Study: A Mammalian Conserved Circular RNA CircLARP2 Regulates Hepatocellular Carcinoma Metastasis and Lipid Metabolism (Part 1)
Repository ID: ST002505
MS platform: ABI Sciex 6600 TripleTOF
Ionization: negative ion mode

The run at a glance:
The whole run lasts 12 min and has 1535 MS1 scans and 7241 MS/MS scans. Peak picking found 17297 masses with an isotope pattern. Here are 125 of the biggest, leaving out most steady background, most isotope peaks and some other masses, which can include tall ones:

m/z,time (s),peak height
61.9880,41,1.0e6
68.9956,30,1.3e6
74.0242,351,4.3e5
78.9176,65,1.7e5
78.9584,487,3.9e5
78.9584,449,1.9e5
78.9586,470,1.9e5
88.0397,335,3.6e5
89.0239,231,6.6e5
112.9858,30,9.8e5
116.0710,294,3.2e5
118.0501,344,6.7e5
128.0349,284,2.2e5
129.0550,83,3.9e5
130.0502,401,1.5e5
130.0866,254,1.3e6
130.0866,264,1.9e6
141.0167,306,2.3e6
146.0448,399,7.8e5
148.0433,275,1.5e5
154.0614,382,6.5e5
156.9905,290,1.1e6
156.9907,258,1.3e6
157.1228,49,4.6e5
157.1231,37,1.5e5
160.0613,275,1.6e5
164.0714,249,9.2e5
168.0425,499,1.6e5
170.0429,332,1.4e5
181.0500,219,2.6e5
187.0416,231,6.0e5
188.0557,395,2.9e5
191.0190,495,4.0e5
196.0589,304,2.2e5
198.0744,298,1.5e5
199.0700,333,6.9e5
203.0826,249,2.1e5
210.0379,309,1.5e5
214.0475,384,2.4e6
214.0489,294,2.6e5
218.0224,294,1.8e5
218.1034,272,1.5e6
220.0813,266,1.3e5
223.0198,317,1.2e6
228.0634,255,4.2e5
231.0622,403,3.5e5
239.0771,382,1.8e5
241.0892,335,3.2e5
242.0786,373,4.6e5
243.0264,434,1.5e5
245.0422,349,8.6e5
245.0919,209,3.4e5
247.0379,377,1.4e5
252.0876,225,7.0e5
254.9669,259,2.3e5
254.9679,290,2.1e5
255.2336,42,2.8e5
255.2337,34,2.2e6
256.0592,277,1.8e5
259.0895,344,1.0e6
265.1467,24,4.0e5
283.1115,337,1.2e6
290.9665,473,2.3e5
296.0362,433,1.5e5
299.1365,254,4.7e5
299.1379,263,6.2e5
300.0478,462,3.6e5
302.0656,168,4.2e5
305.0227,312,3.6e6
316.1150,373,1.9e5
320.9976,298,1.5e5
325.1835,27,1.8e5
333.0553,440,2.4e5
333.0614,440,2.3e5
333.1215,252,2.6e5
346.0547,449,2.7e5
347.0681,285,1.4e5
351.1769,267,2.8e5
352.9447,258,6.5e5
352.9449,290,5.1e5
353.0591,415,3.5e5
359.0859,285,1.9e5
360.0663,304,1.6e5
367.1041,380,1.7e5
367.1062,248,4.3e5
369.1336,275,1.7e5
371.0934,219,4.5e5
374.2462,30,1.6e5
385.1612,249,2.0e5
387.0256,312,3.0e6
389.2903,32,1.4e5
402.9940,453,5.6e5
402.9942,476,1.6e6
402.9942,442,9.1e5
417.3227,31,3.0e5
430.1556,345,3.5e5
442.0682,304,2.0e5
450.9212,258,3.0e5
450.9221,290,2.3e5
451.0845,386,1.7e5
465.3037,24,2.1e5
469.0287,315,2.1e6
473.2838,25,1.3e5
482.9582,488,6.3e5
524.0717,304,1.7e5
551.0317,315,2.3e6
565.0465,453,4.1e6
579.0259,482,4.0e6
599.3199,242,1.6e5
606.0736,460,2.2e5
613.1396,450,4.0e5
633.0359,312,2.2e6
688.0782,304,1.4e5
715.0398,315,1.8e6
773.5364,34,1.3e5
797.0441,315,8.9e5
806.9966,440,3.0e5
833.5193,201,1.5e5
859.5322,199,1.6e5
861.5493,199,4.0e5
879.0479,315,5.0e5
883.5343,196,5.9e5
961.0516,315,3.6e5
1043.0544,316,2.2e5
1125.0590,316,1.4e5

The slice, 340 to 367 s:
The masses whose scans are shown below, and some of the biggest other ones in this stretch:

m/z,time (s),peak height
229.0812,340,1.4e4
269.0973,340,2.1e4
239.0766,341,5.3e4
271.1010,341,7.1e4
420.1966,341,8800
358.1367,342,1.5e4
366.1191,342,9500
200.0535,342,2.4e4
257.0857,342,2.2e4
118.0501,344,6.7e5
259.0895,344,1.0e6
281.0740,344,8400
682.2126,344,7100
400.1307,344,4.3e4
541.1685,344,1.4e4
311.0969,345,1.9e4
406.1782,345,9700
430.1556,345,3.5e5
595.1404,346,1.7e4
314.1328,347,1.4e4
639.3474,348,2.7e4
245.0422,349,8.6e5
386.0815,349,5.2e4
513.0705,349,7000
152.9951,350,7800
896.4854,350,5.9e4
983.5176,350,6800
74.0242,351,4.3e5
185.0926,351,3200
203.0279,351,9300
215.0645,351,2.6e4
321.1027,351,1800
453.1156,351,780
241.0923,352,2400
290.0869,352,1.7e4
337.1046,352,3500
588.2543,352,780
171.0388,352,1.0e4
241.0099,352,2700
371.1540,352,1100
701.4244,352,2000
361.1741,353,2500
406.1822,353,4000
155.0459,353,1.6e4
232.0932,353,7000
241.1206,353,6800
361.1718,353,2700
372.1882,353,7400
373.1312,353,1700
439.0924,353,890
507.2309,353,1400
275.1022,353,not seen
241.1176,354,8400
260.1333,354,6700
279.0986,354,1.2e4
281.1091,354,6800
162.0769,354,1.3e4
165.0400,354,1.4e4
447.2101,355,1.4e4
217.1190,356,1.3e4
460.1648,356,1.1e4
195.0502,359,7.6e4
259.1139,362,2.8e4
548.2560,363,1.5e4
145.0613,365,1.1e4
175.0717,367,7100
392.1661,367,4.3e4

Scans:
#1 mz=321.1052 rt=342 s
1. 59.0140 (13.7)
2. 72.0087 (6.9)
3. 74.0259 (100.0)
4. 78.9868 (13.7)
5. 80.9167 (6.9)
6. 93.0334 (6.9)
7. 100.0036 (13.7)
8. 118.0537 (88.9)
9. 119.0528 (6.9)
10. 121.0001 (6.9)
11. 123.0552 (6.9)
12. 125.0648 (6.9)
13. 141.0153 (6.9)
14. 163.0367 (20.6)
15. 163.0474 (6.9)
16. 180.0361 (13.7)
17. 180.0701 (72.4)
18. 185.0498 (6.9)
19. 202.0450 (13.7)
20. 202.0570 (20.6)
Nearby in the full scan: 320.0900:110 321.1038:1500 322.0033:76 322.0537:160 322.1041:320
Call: Low-mass fragments fit 100.0036 C3H2NO3-, 74.0259 C2H4NO2-, 72.0087 C2H2NO2-, 59.0140 C2H3O2-. Often a marker: 74.0259 (glycinate); isomers are possible.

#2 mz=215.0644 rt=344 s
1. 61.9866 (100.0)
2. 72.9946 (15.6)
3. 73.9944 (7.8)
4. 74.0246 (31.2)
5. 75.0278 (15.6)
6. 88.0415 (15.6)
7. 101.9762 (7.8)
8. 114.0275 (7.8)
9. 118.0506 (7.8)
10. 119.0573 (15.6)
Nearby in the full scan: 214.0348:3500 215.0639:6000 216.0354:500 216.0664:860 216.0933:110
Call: Low-mass fragments fit 118.0506 C4H8NO3-, 88.0415 C3H6NO2-, 74.0246 C2H4NO2-. Often a marker: 74.0246 (glycinate); isomers are possible.

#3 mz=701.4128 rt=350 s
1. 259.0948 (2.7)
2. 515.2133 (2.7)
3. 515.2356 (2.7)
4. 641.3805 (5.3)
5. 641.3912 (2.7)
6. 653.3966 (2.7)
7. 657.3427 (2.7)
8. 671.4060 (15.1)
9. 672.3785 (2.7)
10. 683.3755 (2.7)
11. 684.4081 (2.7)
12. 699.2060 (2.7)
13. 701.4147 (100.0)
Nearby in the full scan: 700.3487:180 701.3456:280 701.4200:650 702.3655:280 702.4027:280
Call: Precursor loses C2H4O2 to 641.3912. Tentative formulas, best first: C41H54FN4O5- 0.26.

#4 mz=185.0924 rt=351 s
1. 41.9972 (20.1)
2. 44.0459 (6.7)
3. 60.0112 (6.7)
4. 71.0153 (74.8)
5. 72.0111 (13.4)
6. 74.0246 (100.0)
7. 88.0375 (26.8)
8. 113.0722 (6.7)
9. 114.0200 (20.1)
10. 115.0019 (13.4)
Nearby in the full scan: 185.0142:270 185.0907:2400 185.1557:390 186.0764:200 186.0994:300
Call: Best ion formula, uncertain: C8H13N2O3-.
Peak assignments: 41.9972 = CNO-; 74.0246 = C2H4NO2-; 113.0722 = C5H9N2O- (C3H4O2 lost); 114.0200 = C4H4NO3- (C4H9N lost)

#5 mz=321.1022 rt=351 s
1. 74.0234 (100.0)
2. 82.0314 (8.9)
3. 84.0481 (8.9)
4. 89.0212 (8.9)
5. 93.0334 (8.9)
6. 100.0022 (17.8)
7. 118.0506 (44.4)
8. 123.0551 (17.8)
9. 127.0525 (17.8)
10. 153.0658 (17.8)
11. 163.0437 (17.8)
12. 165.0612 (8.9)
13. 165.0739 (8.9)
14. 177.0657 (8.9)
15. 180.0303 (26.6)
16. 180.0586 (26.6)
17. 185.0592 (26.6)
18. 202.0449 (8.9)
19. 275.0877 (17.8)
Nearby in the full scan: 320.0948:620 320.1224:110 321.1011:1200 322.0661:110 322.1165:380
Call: Low-mass fragments fit 118.0506 C4H8NO3-, 74.0234 C2H4NO2-. Often a marker: 74.0234 (glycinate); isomers are possible.

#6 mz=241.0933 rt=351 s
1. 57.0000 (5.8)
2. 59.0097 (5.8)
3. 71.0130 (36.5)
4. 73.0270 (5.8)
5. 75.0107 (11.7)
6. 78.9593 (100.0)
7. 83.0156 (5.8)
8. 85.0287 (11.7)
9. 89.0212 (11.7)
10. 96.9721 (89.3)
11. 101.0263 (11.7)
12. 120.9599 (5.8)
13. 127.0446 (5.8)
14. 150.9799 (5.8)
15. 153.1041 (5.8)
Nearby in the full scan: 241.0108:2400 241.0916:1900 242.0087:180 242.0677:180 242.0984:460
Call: Low-mass fragments fit 71.0130 C3H3O2-. The spectrum may be mixed.

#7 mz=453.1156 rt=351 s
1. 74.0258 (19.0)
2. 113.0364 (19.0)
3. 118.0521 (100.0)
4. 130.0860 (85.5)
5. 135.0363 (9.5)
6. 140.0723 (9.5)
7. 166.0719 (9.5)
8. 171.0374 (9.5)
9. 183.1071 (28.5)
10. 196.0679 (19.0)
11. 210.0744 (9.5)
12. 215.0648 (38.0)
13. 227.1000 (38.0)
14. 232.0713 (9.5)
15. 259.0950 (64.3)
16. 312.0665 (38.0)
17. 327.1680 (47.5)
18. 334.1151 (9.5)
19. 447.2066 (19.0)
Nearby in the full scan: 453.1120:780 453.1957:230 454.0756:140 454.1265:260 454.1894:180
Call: Low-mass fragments fit 140.0723 C7H10NO2-, 74.0258 C2H4NO2-. Often a marker: 74.0258 (glycinate); isomers are possible.

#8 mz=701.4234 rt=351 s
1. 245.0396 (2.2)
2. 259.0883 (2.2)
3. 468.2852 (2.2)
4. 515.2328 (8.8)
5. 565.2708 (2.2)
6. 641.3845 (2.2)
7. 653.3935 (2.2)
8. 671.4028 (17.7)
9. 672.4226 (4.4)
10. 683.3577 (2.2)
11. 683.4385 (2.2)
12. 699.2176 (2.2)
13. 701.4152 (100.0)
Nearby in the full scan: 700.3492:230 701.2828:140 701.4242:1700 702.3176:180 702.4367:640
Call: Tentative formulas, best first: C45H54FN4O2- 0.41.

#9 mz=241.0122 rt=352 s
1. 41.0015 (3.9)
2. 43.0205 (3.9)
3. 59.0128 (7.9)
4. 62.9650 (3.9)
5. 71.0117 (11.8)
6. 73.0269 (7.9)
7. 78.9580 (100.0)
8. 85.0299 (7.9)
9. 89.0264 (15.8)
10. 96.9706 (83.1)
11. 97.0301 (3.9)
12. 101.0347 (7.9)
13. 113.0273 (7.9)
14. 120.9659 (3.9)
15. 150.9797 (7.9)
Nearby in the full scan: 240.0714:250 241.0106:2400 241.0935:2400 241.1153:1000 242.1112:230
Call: Ion C6H10O8P-, likely [M-H]- of C6H11O8P; structure open. The spectrum may be mixed.
Peak assignments: 59.0128 = C2H3O2-; 78.9580 = O3P-; 85.0299 = C4H5O2-; 96.9706 = H2O4P-; 150.9797 = C3H4O5P- (C3H6O3 lost)

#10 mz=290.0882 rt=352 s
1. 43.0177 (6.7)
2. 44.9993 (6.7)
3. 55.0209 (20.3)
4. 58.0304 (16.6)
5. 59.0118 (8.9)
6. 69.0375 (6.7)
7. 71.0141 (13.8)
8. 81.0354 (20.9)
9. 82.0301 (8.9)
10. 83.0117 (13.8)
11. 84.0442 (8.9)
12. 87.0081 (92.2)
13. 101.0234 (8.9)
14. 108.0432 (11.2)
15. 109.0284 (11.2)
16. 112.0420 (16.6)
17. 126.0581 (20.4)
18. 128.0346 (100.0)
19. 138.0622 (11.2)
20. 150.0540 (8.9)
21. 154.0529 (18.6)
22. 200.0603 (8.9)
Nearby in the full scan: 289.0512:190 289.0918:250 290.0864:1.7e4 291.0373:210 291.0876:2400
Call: Ion C11H16NO8-, likely [M-H]- of C11H17NO8; structure open.
Peak assignments: 43.0177 = C2H3O-; 44.9993 = CHO2-; 58.0304 = C2H4NO-; 71.0141 = C3H3O2-; 81.0354 = C5H5O-; 82.0301 = C4H4NO-; 84.0442 = C4H6NO-; 87.0081 = C3H3O3-; 101.0234 = C4H5O3-; 109.0284 = C6H5O2-; 128.0346 = C5H6NO3-

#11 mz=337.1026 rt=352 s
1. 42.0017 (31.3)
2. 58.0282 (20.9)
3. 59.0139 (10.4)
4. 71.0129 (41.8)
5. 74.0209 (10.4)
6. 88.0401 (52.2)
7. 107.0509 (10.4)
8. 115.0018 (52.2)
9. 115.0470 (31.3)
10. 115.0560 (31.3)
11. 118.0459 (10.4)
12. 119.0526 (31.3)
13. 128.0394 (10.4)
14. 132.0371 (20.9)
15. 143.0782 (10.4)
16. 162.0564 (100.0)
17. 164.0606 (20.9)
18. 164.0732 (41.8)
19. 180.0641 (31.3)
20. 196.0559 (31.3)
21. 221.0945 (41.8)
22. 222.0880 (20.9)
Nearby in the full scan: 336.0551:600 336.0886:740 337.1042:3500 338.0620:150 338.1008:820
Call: Best ion formula, uncertain: C15H17N2O7-. A better scan would help confirm this.
Peak assignments: 59.0139 = C2H3O2-; 71.0129 = C3H3O2-; 88.0401 = C3H6NO2-; 107.0509 = C7H7O-; 115.0560 = C9H7-; 162.0564 = C9H8NO2-; 221.0945 = C11H13N2O3-
Chance of each structure for C15H18N2O7 [M-H]-: 0.06 CC(=O)NC(Cc1ccc(O)cc1)C(=O)NC(CC(=O)O)C(=O)O (in silico); 0.06 CC(NC(=O)OCc1ccccc1)C(=O)NC(CC(=O)O)C(=O)O; 0.88 none of these

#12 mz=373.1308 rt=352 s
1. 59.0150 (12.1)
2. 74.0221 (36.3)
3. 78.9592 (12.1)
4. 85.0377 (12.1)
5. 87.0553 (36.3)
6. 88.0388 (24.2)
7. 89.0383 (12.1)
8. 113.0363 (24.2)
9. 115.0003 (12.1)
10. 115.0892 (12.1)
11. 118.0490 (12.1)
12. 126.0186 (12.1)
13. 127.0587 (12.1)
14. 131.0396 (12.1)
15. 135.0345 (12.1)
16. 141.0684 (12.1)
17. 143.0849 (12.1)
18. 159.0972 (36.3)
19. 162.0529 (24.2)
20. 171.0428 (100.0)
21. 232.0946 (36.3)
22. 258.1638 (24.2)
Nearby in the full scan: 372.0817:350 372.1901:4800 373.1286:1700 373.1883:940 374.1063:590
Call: Low-mass fragments fit 87.0553 C3H7N2O-, 59.0150 C2H3O2-.

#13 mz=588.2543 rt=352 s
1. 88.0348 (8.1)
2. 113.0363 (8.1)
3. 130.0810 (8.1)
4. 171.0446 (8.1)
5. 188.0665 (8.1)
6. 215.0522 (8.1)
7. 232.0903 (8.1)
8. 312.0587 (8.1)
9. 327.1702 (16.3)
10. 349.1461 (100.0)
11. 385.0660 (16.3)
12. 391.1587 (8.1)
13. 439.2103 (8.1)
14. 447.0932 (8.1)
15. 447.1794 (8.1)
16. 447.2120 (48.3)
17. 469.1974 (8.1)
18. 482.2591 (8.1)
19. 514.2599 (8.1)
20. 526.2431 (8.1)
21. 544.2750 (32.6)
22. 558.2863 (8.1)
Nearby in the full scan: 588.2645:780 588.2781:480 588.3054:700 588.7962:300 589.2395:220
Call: Tentative formulas, best first: C22H43N3O13P- 0.12.

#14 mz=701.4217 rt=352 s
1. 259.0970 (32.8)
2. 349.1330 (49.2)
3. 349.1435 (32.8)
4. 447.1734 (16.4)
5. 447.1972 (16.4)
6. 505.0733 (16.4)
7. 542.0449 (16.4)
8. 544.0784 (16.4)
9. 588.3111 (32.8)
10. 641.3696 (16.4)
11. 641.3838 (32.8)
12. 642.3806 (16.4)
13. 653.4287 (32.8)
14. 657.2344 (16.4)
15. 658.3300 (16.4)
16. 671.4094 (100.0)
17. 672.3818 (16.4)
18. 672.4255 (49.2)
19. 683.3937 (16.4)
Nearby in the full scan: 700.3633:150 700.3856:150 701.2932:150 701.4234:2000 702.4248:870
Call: Precursor loses CH2O to 671.4094. Tentative formulas, best first: C42H55F2N4O3- 0.34.

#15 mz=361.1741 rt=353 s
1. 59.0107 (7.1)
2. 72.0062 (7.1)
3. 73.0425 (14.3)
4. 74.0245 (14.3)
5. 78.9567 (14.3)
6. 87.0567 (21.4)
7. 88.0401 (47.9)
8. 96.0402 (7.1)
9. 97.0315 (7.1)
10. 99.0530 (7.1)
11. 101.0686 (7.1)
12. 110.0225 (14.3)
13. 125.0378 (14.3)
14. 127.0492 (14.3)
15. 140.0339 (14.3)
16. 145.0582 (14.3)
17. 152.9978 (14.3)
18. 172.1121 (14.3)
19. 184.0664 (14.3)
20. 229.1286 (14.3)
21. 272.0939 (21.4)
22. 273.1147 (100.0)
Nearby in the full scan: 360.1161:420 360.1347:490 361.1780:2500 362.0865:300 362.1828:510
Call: Low-mass fragments fit 88.0401 C3H6NO2-, 87.0567 C3H7N2O-, 74.0245 C2H4NO2-.

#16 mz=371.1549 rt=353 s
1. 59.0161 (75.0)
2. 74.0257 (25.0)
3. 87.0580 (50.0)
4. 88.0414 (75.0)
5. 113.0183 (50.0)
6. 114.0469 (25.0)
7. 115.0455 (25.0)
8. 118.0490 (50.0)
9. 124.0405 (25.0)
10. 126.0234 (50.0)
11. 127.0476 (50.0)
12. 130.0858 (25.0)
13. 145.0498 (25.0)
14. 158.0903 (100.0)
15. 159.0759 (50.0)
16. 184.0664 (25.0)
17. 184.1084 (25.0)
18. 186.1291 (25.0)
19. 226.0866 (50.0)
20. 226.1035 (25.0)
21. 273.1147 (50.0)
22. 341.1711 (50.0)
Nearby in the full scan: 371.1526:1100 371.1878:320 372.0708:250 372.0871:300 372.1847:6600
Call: Low-mass fragments fit 88.0414 C3H6NO2-, 74.0257 C2H4NO2-. Often a marker: 74.0257 (glycinate); isomers are possible. The spectrum may be mixed.

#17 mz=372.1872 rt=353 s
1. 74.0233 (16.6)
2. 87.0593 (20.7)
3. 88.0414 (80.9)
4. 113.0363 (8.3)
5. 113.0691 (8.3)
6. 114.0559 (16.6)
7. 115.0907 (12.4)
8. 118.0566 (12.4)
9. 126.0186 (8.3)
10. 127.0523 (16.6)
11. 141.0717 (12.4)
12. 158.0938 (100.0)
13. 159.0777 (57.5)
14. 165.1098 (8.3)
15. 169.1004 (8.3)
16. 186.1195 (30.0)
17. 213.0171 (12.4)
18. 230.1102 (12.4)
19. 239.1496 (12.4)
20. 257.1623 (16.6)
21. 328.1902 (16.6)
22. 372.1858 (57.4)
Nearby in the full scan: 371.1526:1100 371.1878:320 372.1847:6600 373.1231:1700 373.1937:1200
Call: Best ion formula, uncertain: C15H26N5O6-.
Peak assignments: 88.0414 = C3H6NO2-; 113.0363 = C4H5N2O2-; 114.0559 = C5H8NO2-; 126.0186 = C5H4NO3-; 127.0523 = C5H7N2O2-; 141.0717 = C11H9-; 158.0938 = C6H12N3O2-; 159.0777 = C6H11N2O3-; 257.1623 = C11H21N4O3-; 372.1858 = C15H26N5O6- precursor
Chance of each structure for C15H27N5O6 [M-H]-: 0.31 CC(N)C(=O)NC(C)C(=O)NC(C)C(=O)NC(C)C(=O)NC(C)C(=O)O; 0.69 none of these

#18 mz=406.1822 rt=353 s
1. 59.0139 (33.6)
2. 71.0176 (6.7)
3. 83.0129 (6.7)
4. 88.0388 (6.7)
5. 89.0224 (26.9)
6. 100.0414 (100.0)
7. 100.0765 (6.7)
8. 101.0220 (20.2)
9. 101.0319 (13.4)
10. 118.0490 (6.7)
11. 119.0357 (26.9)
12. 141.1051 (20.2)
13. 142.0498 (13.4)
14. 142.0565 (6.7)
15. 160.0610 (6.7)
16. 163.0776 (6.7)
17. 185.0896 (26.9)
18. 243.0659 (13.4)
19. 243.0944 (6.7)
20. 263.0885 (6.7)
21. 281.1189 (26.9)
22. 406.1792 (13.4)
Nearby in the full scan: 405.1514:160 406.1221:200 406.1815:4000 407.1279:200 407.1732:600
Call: Ion C16H28N3O9-, likely [M-H]- of C16H29N3O9; structure open. A better scan would help confirm this.
Peak assignments: 59.0139 = C2H3O2-; 83.0129 = C4H3O2-; 100.0414 = C4H6NO2-; 100.0765 = C5H10NO-; 119.0357 = C4H7O4-; 142.0498 = C6H8NO3-; 160.0610 = C6H10NO4-; 243.0659 = C14H11O4-; 263.0885 = C9H15N2O7-; 406.1792 = C16H28N3O9- precursor

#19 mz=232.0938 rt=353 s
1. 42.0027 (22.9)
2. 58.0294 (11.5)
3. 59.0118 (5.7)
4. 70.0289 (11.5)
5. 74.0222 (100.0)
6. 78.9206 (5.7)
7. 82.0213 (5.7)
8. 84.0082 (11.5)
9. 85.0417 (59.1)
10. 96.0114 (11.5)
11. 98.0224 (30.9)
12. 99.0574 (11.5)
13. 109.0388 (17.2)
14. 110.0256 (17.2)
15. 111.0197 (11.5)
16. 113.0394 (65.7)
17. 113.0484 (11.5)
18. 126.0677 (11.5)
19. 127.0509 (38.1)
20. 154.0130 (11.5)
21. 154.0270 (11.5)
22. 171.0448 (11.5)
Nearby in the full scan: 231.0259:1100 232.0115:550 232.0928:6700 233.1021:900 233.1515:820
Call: Best ion formula, uncertain: C8H14N3O5-.

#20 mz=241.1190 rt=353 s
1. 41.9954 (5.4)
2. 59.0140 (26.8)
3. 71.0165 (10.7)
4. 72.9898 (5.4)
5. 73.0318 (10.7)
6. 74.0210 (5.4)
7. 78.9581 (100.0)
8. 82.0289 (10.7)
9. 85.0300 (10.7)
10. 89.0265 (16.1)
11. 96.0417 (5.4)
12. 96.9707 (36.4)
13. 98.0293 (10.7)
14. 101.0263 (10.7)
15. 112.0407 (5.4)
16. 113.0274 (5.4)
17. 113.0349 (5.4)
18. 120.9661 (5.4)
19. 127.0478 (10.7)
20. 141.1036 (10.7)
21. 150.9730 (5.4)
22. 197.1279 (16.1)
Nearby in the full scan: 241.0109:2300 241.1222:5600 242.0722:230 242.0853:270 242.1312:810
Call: Precursor loses CO2 to 197.1279. Low-mass fragments fit 113.0349 C4H5N2O2-, 112.0407 C5H6NO2-, 85.0300 C4H5O2-, 59.0140 C2H3O2-.

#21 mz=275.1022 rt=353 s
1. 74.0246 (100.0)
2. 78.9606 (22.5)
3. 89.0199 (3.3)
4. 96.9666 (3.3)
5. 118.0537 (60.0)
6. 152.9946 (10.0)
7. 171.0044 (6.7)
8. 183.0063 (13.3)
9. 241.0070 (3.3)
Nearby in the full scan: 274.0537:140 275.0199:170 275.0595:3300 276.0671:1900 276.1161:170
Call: Low-mass fragments fit 74.0246 C2H4NO2-. Often a marker: 74.0246 (glycinate); isomers are possible. Tentative formulas, best first: C14H15N2O4- 0.26.

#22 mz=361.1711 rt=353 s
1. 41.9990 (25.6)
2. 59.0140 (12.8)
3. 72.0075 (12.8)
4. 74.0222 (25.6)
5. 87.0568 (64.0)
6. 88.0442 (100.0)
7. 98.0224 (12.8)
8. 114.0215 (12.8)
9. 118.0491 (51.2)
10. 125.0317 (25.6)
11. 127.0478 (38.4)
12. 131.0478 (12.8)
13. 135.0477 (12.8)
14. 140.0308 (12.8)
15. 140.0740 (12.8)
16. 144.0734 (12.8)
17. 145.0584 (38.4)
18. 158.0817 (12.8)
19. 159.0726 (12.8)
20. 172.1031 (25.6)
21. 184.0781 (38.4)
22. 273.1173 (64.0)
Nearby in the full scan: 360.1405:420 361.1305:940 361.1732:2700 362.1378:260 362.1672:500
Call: Low-mass fragments fit 87.0568 C3H7N2O-, 59.0140 C2H3O2-.

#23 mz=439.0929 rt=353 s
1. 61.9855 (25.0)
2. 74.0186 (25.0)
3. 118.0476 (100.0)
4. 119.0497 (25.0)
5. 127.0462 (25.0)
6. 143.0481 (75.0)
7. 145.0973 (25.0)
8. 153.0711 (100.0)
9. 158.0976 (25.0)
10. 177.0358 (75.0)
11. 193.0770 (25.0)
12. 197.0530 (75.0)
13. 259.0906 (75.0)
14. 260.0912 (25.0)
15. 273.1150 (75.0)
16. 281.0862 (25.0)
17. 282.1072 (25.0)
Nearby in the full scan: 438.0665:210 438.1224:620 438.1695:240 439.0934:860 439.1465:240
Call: Low-mass fragments fit 158.0976 C11H12N-, 145.0973 C6H13N2O2-.

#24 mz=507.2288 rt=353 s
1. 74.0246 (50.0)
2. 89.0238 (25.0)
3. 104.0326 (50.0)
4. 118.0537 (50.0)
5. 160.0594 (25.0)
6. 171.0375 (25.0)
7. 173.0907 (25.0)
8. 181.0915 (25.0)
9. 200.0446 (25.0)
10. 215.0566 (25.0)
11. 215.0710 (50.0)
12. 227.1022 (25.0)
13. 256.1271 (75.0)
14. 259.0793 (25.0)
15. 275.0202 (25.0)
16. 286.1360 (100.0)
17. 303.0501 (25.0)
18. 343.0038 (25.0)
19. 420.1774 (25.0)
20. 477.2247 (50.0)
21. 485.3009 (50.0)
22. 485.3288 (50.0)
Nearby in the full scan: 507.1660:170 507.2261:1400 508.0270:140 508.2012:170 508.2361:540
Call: Best ion formula, uncertain: C20H35N4O11-. This ion alone may not settle the call.
Peak assignments: 74.0246 = C2H4NO2-; 89.0238 = C3H5O3-; 200.0446 = C10H6N3O2-; 215.0710 = C13H11O3-; 227.1022 = C10H15N2O4-; 259.0793 = C6H15N2O9-

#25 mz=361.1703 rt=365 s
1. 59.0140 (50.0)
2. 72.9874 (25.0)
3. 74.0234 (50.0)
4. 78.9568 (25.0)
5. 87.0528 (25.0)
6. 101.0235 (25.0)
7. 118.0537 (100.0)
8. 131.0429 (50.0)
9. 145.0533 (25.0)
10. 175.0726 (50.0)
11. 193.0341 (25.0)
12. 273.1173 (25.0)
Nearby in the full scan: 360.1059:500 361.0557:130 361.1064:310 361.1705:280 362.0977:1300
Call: Low-mass fragments fit 74.0234 C2H4NO2-, 59.0140 C2H3O2-. Often a marker: 74.0234 (glycinate); isomers are possible. The spectrum may be mixed.

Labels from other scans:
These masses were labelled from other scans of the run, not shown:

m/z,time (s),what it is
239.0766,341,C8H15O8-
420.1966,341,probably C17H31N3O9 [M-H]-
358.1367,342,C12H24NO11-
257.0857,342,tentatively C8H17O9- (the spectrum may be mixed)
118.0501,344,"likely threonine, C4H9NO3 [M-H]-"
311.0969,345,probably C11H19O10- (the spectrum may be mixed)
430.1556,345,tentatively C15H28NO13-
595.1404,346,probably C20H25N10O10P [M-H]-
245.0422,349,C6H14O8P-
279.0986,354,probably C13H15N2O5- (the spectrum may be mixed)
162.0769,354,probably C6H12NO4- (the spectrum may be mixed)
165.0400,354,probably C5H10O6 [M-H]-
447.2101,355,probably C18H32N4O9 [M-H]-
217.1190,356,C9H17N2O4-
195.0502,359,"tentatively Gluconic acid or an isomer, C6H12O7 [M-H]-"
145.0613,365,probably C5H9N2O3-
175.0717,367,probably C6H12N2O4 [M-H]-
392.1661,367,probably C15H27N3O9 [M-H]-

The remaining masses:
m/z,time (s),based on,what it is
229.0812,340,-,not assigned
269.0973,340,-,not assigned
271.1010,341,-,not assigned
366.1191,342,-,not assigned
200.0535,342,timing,probably [M-H+CH3COONa]- of the molecule that gives 118.0501 (likely threonine)
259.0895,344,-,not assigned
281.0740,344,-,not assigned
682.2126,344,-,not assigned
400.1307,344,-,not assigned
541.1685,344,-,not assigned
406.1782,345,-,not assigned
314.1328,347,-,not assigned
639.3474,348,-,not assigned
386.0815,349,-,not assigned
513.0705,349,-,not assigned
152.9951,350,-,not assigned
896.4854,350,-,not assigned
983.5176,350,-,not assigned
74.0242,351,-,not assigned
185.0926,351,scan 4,tentatively C8H13N2O3-
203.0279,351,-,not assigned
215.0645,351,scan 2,not assigned
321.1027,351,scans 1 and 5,not assigned
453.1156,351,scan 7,not assigned
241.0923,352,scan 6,not assigned
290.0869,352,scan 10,probably C11H17NO8 [M-H]-
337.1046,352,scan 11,tentatively C15H17N2O7-
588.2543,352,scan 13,not assigned
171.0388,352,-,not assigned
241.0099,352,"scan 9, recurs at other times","probably C6H11O8P [M-H]- (the spectrum may be mixed) (perhaps background, or a peak's tail)"
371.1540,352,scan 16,not assigned
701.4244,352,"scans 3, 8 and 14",not assigned
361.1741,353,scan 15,not assigned
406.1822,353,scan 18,probably C16H29N3O9 [M-H]-
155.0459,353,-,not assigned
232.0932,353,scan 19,tentatively C8H14N3O5-
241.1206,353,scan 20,not assigned
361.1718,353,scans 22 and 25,not assigned
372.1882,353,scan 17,tentatively C15H26N5O6-
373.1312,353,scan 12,not assigned
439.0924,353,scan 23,not assigned
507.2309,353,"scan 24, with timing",probably [M+CH3COO]- of the molecule that gives 447.2101 (C18H32N4O9)
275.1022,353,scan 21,not assigned
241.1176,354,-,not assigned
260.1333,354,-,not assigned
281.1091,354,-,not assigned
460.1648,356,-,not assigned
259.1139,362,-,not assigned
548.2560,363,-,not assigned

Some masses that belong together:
- At 344 s, 2 masses probably come from one molecule, likely threonine (C4H9NO3): 118.0501 [M-H]- and 200.0535 [M-H+CH3COONa]-.
- At 355 s, 2 masses probably come from one molecule, C18H32N4O9: 447.2101 [M-H]- and 507.2309 [M+CH3COO]-.